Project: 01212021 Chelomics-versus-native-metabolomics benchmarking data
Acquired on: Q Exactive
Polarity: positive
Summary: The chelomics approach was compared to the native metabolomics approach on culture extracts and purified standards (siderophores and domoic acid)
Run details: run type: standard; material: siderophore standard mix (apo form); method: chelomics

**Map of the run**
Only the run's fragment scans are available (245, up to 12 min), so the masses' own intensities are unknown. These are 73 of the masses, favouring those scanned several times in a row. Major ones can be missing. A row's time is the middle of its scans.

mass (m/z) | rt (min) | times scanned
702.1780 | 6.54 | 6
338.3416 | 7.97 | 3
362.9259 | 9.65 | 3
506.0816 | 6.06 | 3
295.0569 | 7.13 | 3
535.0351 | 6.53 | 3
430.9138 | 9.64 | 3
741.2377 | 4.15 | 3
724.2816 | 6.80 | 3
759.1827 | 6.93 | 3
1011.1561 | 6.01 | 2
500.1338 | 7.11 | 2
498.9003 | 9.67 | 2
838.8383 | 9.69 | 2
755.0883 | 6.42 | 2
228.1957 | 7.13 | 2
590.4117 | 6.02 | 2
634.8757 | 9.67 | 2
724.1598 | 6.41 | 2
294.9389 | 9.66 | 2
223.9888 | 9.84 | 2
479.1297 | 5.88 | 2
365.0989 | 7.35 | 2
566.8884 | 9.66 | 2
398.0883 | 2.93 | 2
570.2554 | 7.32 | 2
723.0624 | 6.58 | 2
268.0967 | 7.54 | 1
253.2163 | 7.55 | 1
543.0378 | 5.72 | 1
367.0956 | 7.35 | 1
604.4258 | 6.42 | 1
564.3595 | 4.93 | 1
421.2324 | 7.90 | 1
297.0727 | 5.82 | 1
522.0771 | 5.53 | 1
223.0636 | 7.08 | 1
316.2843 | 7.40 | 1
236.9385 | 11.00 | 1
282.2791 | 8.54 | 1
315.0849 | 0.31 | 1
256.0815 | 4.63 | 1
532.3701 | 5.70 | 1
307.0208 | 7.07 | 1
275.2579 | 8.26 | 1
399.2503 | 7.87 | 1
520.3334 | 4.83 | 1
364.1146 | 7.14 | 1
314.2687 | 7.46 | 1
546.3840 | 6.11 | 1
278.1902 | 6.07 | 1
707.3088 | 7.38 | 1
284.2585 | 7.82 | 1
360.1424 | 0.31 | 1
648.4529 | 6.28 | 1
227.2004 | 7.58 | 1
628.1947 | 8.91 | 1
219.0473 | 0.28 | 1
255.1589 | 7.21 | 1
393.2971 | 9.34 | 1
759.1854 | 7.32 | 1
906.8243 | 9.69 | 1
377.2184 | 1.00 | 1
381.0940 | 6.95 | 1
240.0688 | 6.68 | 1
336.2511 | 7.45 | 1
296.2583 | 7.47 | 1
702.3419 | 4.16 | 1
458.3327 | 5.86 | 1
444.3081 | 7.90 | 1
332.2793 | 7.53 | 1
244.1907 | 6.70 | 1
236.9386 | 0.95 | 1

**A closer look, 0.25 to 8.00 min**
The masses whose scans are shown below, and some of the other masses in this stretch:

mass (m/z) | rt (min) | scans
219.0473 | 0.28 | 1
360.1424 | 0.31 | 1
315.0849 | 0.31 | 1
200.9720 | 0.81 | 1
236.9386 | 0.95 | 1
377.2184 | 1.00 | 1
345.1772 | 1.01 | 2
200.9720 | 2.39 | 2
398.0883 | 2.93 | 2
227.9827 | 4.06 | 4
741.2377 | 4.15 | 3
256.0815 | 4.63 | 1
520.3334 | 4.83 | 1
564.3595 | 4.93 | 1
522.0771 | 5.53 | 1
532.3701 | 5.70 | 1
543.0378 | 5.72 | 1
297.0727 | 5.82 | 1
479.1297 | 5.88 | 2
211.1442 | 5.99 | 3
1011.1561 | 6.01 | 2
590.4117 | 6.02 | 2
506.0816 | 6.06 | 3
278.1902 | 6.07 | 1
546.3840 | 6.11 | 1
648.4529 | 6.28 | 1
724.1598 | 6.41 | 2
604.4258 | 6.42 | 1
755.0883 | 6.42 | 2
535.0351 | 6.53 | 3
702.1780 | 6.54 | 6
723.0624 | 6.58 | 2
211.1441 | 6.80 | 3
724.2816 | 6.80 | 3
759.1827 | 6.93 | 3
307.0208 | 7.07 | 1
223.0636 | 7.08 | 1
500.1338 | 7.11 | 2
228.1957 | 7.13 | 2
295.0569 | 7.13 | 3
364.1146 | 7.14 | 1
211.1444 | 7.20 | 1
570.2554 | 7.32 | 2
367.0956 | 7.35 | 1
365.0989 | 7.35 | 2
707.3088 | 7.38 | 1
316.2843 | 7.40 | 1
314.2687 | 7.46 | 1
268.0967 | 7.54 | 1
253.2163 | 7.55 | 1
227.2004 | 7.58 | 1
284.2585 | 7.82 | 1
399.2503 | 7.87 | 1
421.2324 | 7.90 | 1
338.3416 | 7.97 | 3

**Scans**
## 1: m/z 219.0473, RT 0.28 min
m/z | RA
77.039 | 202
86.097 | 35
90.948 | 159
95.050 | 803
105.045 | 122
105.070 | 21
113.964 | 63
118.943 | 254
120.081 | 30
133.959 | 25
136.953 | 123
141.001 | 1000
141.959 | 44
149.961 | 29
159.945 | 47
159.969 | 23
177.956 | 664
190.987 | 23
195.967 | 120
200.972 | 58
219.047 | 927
Likely Diphenylsulfone, O=S(=O)(c1ccccc1)c1ccccc1 (C12H10O2S, [M+H]+). Estimated probability 0.79.
Fragment ions:
219.047: precursor
141.001: C6H5O2S+ from *S(=O)(=O)c1ccccc1
95.050: C6H7O+ loss of C6H4OS
77.039: C6H5+ phenyl
Ranked candidates for C12H10O2S [M+H]+:
0.79 Diphenylsulfone, O=S(=O)(c1ccccc1)c1ccccc1
0.21 other

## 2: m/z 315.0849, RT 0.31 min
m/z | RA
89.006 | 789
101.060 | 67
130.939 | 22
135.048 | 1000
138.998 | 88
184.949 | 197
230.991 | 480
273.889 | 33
The ion is C11H24O4PS2+. Estimated probability 0.99.
Fragment ions:
230.991: C5H12O4PS2+ loss of C6H12
184.949: C3H6O3PS2+ loss of C8H18O
89.006: C3H5OS+

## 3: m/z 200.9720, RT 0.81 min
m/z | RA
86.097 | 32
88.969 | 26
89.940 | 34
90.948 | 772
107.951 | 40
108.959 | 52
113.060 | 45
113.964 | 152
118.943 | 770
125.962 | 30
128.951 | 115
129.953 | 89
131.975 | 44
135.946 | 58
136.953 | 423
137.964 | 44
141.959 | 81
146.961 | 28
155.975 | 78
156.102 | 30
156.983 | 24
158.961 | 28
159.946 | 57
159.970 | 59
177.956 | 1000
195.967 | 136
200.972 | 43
Reads as inorganic or metal-containing ion. Estimated probability 0.80.

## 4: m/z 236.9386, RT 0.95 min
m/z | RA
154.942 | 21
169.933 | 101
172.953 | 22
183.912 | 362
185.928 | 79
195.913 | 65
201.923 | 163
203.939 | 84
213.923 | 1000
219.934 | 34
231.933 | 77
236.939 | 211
Reads as inorganic or metal-containing ion. Estimated probability 0.80.

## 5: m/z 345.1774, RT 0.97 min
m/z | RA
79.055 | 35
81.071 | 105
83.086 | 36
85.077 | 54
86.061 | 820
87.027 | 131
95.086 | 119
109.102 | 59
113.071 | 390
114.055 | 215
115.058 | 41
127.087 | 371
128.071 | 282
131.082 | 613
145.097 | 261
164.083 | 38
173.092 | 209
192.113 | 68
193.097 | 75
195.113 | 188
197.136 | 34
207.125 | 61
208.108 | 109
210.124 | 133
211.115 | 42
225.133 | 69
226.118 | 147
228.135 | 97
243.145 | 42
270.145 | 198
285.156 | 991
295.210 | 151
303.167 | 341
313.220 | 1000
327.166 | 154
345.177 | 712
The ion is C14H25N4O6+. Estimated probability 1.00.
Fragment ions:
345.177: precursor
327.166: C14H23N4O5+ loss of H2O
303.167: C12H23N4O5+ loss of C2H2O
285.156: C12H21N4O4+ loss of C2H4O2
270.145: C12H20N3O4+ loss of C2H5NO2
243.145: C10H19N4O3+ loss of C4H6O3
228.135: C10H18N3O3+ loss of C4H7NO3
226.118: C10H16N3O3+ loss of C4H9NO3
225.133: C9H21O6+ loss of C5H4N4
210.124: C10H16N3O2+ loss of C4H9NO4
208.108: C10H14N3O2+ loss of C4H11NO4
207.125: C10H15N4O+ loss of C4H10O5
195.113: C10H15N2O2+ loss of C4H10N2O4
193.097: C10H13N2O2+ loss of C4H12N2O4
192.113: C10H14N3O+ loss of C4H11NO5
173.092: C7H13N2O3+ loss of C7H12N2O3
145.097: C6H13N2O2+
131.082: C5H11N2O2+
128.071: C6H10NO2+
127.087: C6H11N2O+
114.055: C5H8NO2+
113.071: C5H9N2O+
109.102: C8H13+
95.086: C7H11+
86.061: C4H8NO+
85.077: C4H9N2+
81.071: C6H9+

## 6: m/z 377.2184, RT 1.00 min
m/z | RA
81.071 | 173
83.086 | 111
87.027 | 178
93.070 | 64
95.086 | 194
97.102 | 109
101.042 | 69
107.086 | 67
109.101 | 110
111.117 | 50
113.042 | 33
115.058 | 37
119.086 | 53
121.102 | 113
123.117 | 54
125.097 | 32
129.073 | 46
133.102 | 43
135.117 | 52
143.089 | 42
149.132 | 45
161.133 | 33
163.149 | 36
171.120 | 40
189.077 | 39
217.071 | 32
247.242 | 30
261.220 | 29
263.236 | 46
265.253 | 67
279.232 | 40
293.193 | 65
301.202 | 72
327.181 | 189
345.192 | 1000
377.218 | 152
Best ion formula, uncertain: C18H33O8+. Estimated probability 0.74.
Fragment ions:
377.218: precursor
345.192: C17H29O7+ loss of CH4O
327.181: C17H27O6+
301.202: C16H29O5+ loss of C2H4O3
149.132: C11H17+
135.117: C10H15+
133.102: C10H13+
123.117: C9H15+
121.102: C9H13+
119.086: C9H11+
111.117: C8H15+
109.101: C8H13+
107.086: C8H11+
97.102: C7H13+
95.086: C7H11+
93.070: C7H9+
83.086: C6H11+
81.071: C6H9+

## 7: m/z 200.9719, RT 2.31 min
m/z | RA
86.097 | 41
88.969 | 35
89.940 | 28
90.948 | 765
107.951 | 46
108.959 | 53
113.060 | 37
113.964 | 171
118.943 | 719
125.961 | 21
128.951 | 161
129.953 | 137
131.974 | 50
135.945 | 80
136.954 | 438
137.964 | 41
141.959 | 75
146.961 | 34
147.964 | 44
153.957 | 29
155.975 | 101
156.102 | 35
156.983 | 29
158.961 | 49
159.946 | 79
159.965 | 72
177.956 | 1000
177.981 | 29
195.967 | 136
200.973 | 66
Reads as inorganic or metal-containing ion. Estimated probability 0.80.

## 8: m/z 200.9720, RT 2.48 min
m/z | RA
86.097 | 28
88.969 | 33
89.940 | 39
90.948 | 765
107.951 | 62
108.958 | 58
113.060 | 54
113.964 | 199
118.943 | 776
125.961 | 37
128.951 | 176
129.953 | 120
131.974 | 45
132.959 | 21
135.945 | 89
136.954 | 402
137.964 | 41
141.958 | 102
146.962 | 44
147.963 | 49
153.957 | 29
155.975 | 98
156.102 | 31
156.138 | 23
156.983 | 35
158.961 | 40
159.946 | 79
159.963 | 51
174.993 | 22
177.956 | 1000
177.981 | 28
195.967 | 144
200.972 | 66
Reads as inorganic or metal-containing ion. Estimated probability 0.80.

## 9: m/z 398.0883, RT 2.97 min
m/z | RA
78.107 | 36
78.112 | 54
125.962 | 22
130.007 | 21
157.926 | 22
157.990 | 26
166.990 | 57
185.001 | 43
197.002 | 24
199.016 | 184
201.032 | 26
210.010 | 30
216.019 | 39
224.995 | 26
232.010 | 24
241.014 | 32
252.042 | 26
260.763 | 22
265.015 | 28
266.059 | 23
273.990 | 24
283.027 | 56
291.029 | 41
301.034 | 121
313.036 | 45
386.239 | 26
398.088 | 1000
Candidate ion formulas, none certain: C12H22N3O8P2+, score 0.12. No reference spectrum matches.

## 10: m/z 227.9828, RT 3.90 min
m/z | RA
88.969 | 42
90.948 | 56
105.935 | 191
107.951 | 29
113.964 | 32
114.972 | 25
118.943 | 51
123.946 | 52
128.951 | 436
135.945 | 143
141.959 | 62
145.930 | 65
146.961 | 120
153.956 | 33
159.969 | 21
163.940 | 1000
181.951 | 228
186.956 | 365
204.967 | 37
Reads as inorganic or metal-containing ion. Estimated probability 0.80.

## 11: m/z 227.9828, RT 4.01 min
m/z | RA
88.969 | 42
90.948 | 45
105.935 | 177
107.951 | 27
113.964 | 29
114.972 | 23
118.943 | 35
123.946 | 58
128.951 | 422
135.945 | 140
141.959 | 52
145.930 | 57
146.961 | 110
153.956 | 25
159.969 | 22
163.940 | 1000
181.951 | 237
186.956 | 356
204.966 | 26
Reads as inorganic or metal-containing ion. Estimated probability 0.80.

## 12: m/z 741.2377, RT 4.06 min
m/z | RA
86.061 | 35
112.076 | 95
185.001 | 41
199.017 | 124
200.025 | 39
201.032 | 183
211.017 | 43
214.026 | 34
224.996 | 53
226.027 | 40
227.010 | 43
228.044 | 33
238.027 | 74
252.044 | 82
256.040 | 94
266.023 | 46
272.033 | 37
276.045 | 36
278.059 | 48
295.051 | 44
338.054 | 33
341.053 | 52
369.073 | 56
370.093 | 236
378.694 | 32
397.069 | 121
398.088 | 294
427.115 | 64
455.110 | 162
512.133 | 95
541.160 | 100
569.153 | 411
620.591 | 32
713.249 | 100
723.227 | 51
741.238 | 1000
Losses from the precursor: H2O to 723.227. Fragments with one fitting formula: 112.076 C6H10NO+, 86.061 C4H8NO+. No confident formula. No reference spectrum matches.

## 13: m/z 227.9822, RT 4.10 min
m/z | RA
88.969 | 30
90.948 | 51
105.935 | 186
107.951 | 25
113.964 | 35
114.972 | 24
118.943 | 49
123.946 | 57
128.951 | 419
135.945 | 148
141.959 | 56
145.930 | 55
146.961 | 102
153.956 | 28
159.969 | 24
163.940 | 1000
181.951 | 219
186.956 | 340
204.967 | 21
Reads as inorganic or metal-containing ion. Estimated probability 0.80.

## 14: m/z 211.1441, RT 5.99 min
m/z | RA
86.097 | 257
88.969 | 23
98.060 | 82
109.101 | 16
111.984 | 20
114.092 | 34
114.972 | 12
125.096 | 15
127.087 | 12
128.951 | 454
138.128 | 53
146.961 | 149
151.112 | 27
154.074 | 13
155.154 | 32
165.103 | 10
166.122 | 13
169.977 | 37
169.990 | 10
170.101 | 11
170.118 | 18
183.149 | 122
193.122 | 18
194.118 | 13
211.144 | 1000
Ion C11H19N2O2+, likely [M+H]+ of C11H18N2O2; structure open.

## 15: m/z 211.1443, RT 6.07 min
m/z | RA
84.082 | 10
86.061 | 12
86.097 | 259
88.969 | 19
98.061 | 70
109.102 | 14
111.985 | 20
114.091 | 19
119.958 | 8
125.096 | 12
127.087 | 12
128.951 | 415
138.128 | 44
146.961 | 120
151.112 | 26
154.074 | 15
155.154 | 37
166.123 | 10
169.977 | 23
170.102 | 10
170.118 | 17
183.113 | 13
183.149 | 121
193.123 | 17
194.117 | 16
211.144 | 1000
Ion C11H19N2O2+, likely [M+H]+ of C11H18N2O2; structure open.

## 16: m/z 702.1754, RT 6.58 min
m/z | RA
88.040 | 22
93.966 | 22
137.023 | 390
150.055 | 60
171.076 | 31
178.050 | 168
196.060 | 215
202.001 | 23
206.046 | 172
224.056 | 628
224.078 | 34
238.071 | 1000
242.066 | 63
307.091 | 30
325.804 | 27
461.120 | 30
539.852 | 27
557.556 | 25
Ion C31H32N3O16+, likely [M+H]+ of C31H31N3O16; structure open. This scan alone may not settle the call. Estimated probability 0.88.
Fragment ions:
242.066: C10H12NO6+
238.071: C11H12NO5+
224.056: C10H10NO5+
206.046: C10H8NO4+
196.060: C9H10NO4+
178.050: C9H8NO3+
150.055: C8H8NO2+
137.023: C7H5O3+
Ranked candidates for C31H31N3O16 [M+H]+:
0.18 COC(=O)C(COC(=O)C(COC(=O)C(CO)NC(=O)c1cccc(O)c1O)NC(=O)c1cccc(O)c1O)NC(=O)c1cccc(O)c1O (in silico)
0.82 other

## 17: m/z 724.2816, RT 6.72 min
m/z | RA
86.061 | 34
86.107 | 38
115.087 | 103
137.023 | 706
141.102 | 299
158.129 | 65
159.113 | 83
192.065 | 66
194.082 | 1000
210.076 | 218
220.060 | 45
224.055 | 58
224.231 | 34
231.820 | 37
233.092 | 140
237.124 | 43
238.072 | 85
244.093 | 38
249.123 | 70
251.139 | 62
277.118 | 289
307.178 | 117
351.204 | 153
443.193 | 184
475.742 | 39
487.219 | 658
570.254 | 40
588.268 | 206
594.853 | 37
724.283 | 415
Best ion formula, uncertain: C35H42N5O12+. Estimated probability 0.59.
Fragment ions:
724.283: precursor
588.268: C28H38N5O9+ loss of C7H4O3
307.178: C15H23N4O3+
277.118: C14H17N2O4+
251.139: C13H19N2O3+
237.124: C12H17N2O3+
233.092: C12H13N2O3+
220.060: C11H10NO4+
210.076: C10H12NO4+
194.082: C10H12NO3+
192.065: C10H10NO3+
159.113: C7H15N2O2+
158.129: C7H16N3O+
141.102: C7H13N2O+
137.023: C7H5O3+
115.087: C5H11N2O+

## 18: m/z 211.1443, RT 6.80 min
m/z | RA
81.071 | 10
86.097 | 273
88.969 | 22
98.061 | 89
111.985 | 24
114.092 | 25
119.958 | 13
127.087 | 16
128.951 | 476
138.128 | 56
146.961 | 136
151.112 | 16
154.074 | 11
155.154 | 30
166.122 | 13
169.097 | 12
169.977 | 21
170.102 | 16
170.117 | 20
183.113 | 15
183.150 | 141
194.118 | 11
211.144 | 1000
Ion C11H19N2O2+, likely [M+H]+ of C11H18N2O2; structure open.

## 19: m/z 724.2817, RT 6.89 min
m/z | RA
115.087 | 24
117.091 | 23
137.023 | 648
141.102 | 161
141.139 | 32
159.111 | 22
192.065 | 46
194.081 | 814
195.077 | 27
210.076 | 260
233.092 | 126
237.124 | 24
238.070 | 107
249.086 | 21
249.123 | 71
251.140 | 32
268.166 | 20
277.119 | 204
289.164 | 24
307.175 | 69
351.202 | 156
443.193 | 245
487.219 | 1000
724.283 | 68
Best ion formula, uncertain: C35H42N5O12+. Estimated probability 0.59.
Fragment ions:
724.283: precursor
307.175: C14H27O7+
277.119: C14H17N2O4+
249.123: C13H17N2O3+
233.092: C12H13N2O3+
210.076: C10H12NO4+
194.081: C10H12NO3+
192.065: C10H10NO3+
141.102: C7H13N2O+
137.023: C7H5O3+

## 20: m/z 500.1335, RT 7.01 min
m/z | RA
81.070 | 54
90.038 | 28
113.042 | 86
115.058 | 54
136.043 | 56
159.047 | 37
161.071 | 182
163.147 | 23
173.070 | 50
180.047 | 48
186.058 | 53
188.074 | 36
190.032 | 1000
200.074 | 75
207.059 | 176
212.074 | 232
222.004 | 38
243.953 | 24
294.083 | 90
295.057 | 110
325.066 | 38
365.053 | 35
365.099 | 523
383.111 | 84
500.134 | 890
Ion C21H30N3O5S3+, likely [M+H]+ of C21H29N3O5S3; structure open. Estimated probability 0.75.
Fragment ions:
500.134: precursor
383.111: C17H23N2O4S2+ loss of C4H7NOS
365.099: C17H21N2O3S2+ loss of C4H9NO2S
295.057: C13H15N2O2S2+
294.083: C11H20NO4S2+
212.074: C10H14NO2S+
207.059: C10H11N2OS+
200.074: C9H14NO2S+
190.032: C10H8NOS+
186.058: C8H12NO2S+
180.047: C9H10NOS+
161.071: C9H9N2O+
136.043: C4H10NO2S+
115.058: C6H11S+
113.042: C6H9S+
81.070: C6H9+

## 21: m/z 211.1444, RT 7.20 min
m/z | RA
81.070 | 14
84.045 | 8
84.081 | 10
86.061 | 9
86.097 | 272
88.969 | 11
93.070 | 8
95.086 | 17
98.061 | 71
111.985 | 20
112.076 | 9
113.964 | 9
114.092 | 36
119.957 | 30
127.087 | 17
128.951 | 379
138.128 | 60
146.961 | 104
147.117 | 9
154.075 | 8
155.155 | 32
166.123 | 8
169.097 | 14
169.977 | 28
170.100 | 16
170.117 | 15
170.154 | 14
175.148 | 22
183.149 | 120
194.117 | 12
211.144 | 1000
Ion C11H19N2O2+, likely [M+H]+ of C11H18N2O2; structure open. Estimated probability 0.92.
Fragment ions:
211.144: precursor
183.149: C10H19N2O+ loss of CO
155.155: C9H19N2+ loss of C2O2
138.128: C9H16N+ loss of C2H3NO2
127.087: C6H11N2O+ loss of C5H8O
114.092: C6H12NO+ loss of C5H7NO
98.061: C5H8NO+ loss of C6H11NO
95.086: C7H11+ loss of C4H8N2O2
86.097: C5H12N+ loss of C6H7NO2

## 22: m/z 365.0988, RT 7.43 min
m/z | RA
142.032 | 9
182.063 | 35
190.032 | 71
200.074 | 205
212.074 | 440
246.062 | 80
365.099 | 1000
Best ion formula, uncertain: C17H21N2O3S2+. Estimated probability 0.80.
Fragment ions:
365.099: precursor
246.062: C10H16NO2S2+ loss of C7H5NO
212.074: C10H14NO2S+ loss of C7H7NOS
200.074: C9H14NO2S+ loss of C8H7NOS
190.032: C10H8NOS+ loss of C7H13NO2S
182.063: C9H12NOS+ loss of C8H9NO2S

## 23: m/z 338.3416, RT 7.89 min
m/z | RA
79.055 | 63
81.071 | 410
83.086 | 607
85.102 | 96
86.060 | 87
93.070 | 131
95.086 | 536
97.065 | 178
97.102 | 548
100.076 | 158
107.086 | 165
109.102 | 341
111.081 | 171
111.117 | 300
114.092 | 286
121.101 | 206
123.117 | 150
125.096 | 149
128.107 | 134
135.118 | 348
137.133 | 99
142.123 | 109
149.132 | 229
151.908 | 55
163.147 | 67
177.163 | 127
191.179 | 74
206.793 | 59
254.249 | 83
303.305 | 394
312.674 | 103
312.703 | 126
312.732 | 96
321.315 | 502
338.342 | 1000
Ion C22H44NO+, likely [M+H]+ of C22H43NO; structure open. Estimated probability 0.96. Class: Fatty Acyls.
Fragment ions:
338.342: precursor
321.315: C22H41O+ loss of NH3
303.305: C22H39+ loss of H2O + NH3
254.249: C16H32NO+ loss of C6H12
177.163: C13H21+
149.132: C11H17+
142.123: C8H16NO+ loss of C14H28
137.133: C10H17+
135.118: C10H15+
128.107: C7H14NO+
125.096: C8H13O+
123.117: C9H15+
121.101: C9H13+
114.092: C6H12NO+
111.117: C8H15+
111.081: C7H11O+
109.102: C8H13+
107.086: C8H11+
100.076: C5H10NO+
97.102: C7H13+
97.065: C6H9O+
95.086: C7H11+
93.070: C7H9+
86.060: C4H8NO+
85.102: C6H13+
83.086: C6H11+
81.071: C6H9+
79.055: C6H7+

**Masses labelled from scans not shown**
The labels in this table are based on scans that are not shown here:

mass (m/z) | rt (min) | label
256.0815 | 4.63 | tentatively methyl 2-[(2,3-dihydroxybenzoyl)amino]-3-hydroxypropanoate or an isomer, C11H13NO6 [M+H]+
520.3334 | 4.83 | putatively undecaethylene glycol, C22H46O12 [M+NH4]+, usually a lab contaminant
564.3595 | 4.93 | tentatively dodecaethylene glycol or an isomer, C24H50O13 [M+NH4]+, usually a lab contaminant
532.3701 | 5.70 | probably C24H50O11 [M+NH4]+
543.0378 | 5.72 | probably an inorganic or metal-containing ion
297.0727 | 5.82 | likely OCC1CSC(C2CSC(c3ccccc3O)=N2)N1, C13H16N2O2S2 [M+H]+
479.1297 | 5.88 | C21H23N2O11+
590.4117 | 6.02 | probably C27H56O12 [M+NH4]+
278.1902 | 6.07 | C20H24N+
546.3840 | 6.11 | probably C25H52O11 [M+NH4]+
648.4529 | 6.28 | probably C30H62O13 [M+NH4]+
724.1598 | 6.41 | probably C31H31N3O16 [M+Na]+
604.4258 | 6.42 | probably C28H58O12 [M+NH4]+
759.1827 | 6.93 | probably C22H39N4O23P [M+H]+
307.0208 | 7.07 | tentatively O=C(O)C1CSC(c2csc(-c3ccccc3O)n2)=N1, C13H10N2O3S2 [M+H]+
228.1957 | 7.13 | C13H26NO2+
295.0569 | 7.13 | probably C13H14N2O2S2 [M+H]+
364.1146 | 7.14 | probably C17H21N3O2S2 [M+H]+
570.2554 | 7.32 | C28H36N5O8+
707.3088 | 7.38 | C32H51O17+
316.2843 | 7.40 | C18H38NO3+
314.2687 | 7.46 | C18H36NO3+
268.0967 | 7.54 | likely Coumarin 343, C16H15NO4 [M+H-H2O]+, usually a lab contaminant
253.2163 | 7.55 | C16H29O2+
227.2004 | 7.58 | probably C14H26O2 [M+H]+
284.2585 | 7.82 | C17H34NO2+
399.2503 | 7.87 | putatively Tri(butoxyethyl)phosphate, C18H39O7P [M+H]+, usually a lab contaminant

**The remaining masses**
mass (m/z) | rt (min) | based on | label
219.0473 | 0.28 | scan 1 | likely Diphenylsulfone, C12H10O2S [M+H]+, usually a lab contaminant
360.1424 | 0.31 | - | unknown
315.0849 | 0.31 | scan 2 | C11H24O4PS2+
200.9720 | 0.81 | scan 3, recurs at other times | probably an inorganic or metal-containing ion (perhaps background, or a peak's tail)
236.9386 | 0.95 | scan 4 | probably an inorganic or metal-containing ion
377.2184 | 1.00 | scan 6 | tentatively C18H33O8+
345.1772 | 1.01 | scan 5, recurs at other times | C14H25N4O6+ (perhaps background, or a peak's tail)
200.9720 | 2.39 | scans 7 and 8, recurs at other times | probably an inorganic or metal-containing ion (perhaps background, or a peak's tail)
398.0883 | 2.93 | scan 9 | unknown
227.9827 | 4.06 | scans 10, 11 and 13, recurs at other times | probably an inorganic or metal-containing ion (perhaps background, or a peak's tail)
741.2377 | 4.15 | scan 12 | unknown
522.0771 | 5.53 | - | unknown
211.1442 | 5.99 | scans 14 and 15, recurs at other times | probably C11H18N2O2 [M+H]+ (perhaps background, or a peak's tail)
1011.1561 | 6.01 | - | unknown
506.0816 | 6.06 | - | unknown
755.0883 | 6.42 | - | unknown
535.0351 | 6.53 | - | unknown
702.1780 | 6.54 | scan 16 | probably C31H31N3O16 [M+H]+
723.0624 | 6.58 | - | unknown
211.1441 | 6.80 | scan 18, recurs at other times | probably C11H18N2O2 [M+H]+ (perhaps background, or a peak's tail)
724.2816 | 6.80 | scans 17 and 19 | tentatively C35H42N5O12+
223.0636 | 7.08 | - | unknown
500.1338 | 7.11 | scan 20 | probably C21H29N3O5S3 [M+H]+
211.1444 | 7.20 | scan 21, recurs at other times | probably C11H18N2O2 [M+H]+ (perhaps background, or a peak's tail)
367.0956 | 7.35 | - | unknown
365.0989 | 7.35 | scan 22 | tentatively C17H21N2O3S2+
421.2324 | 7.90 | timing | probably [M+Na]+ of the molecule that gives 399.2503 (putatively Tri(butoxyethyl)phosphate), usually a lab contaminant
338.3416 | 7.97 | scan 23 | probably C22H43NO [M+H]+

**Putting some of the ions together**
- At 7.87 min, 2 masses probably come from one molecule, putatively Tri(butoxyethyl)phosphate (C18H39O7P), usually a lab contaminant: 399.2503 [M+H]+ and 421.2324 [M+Na]+.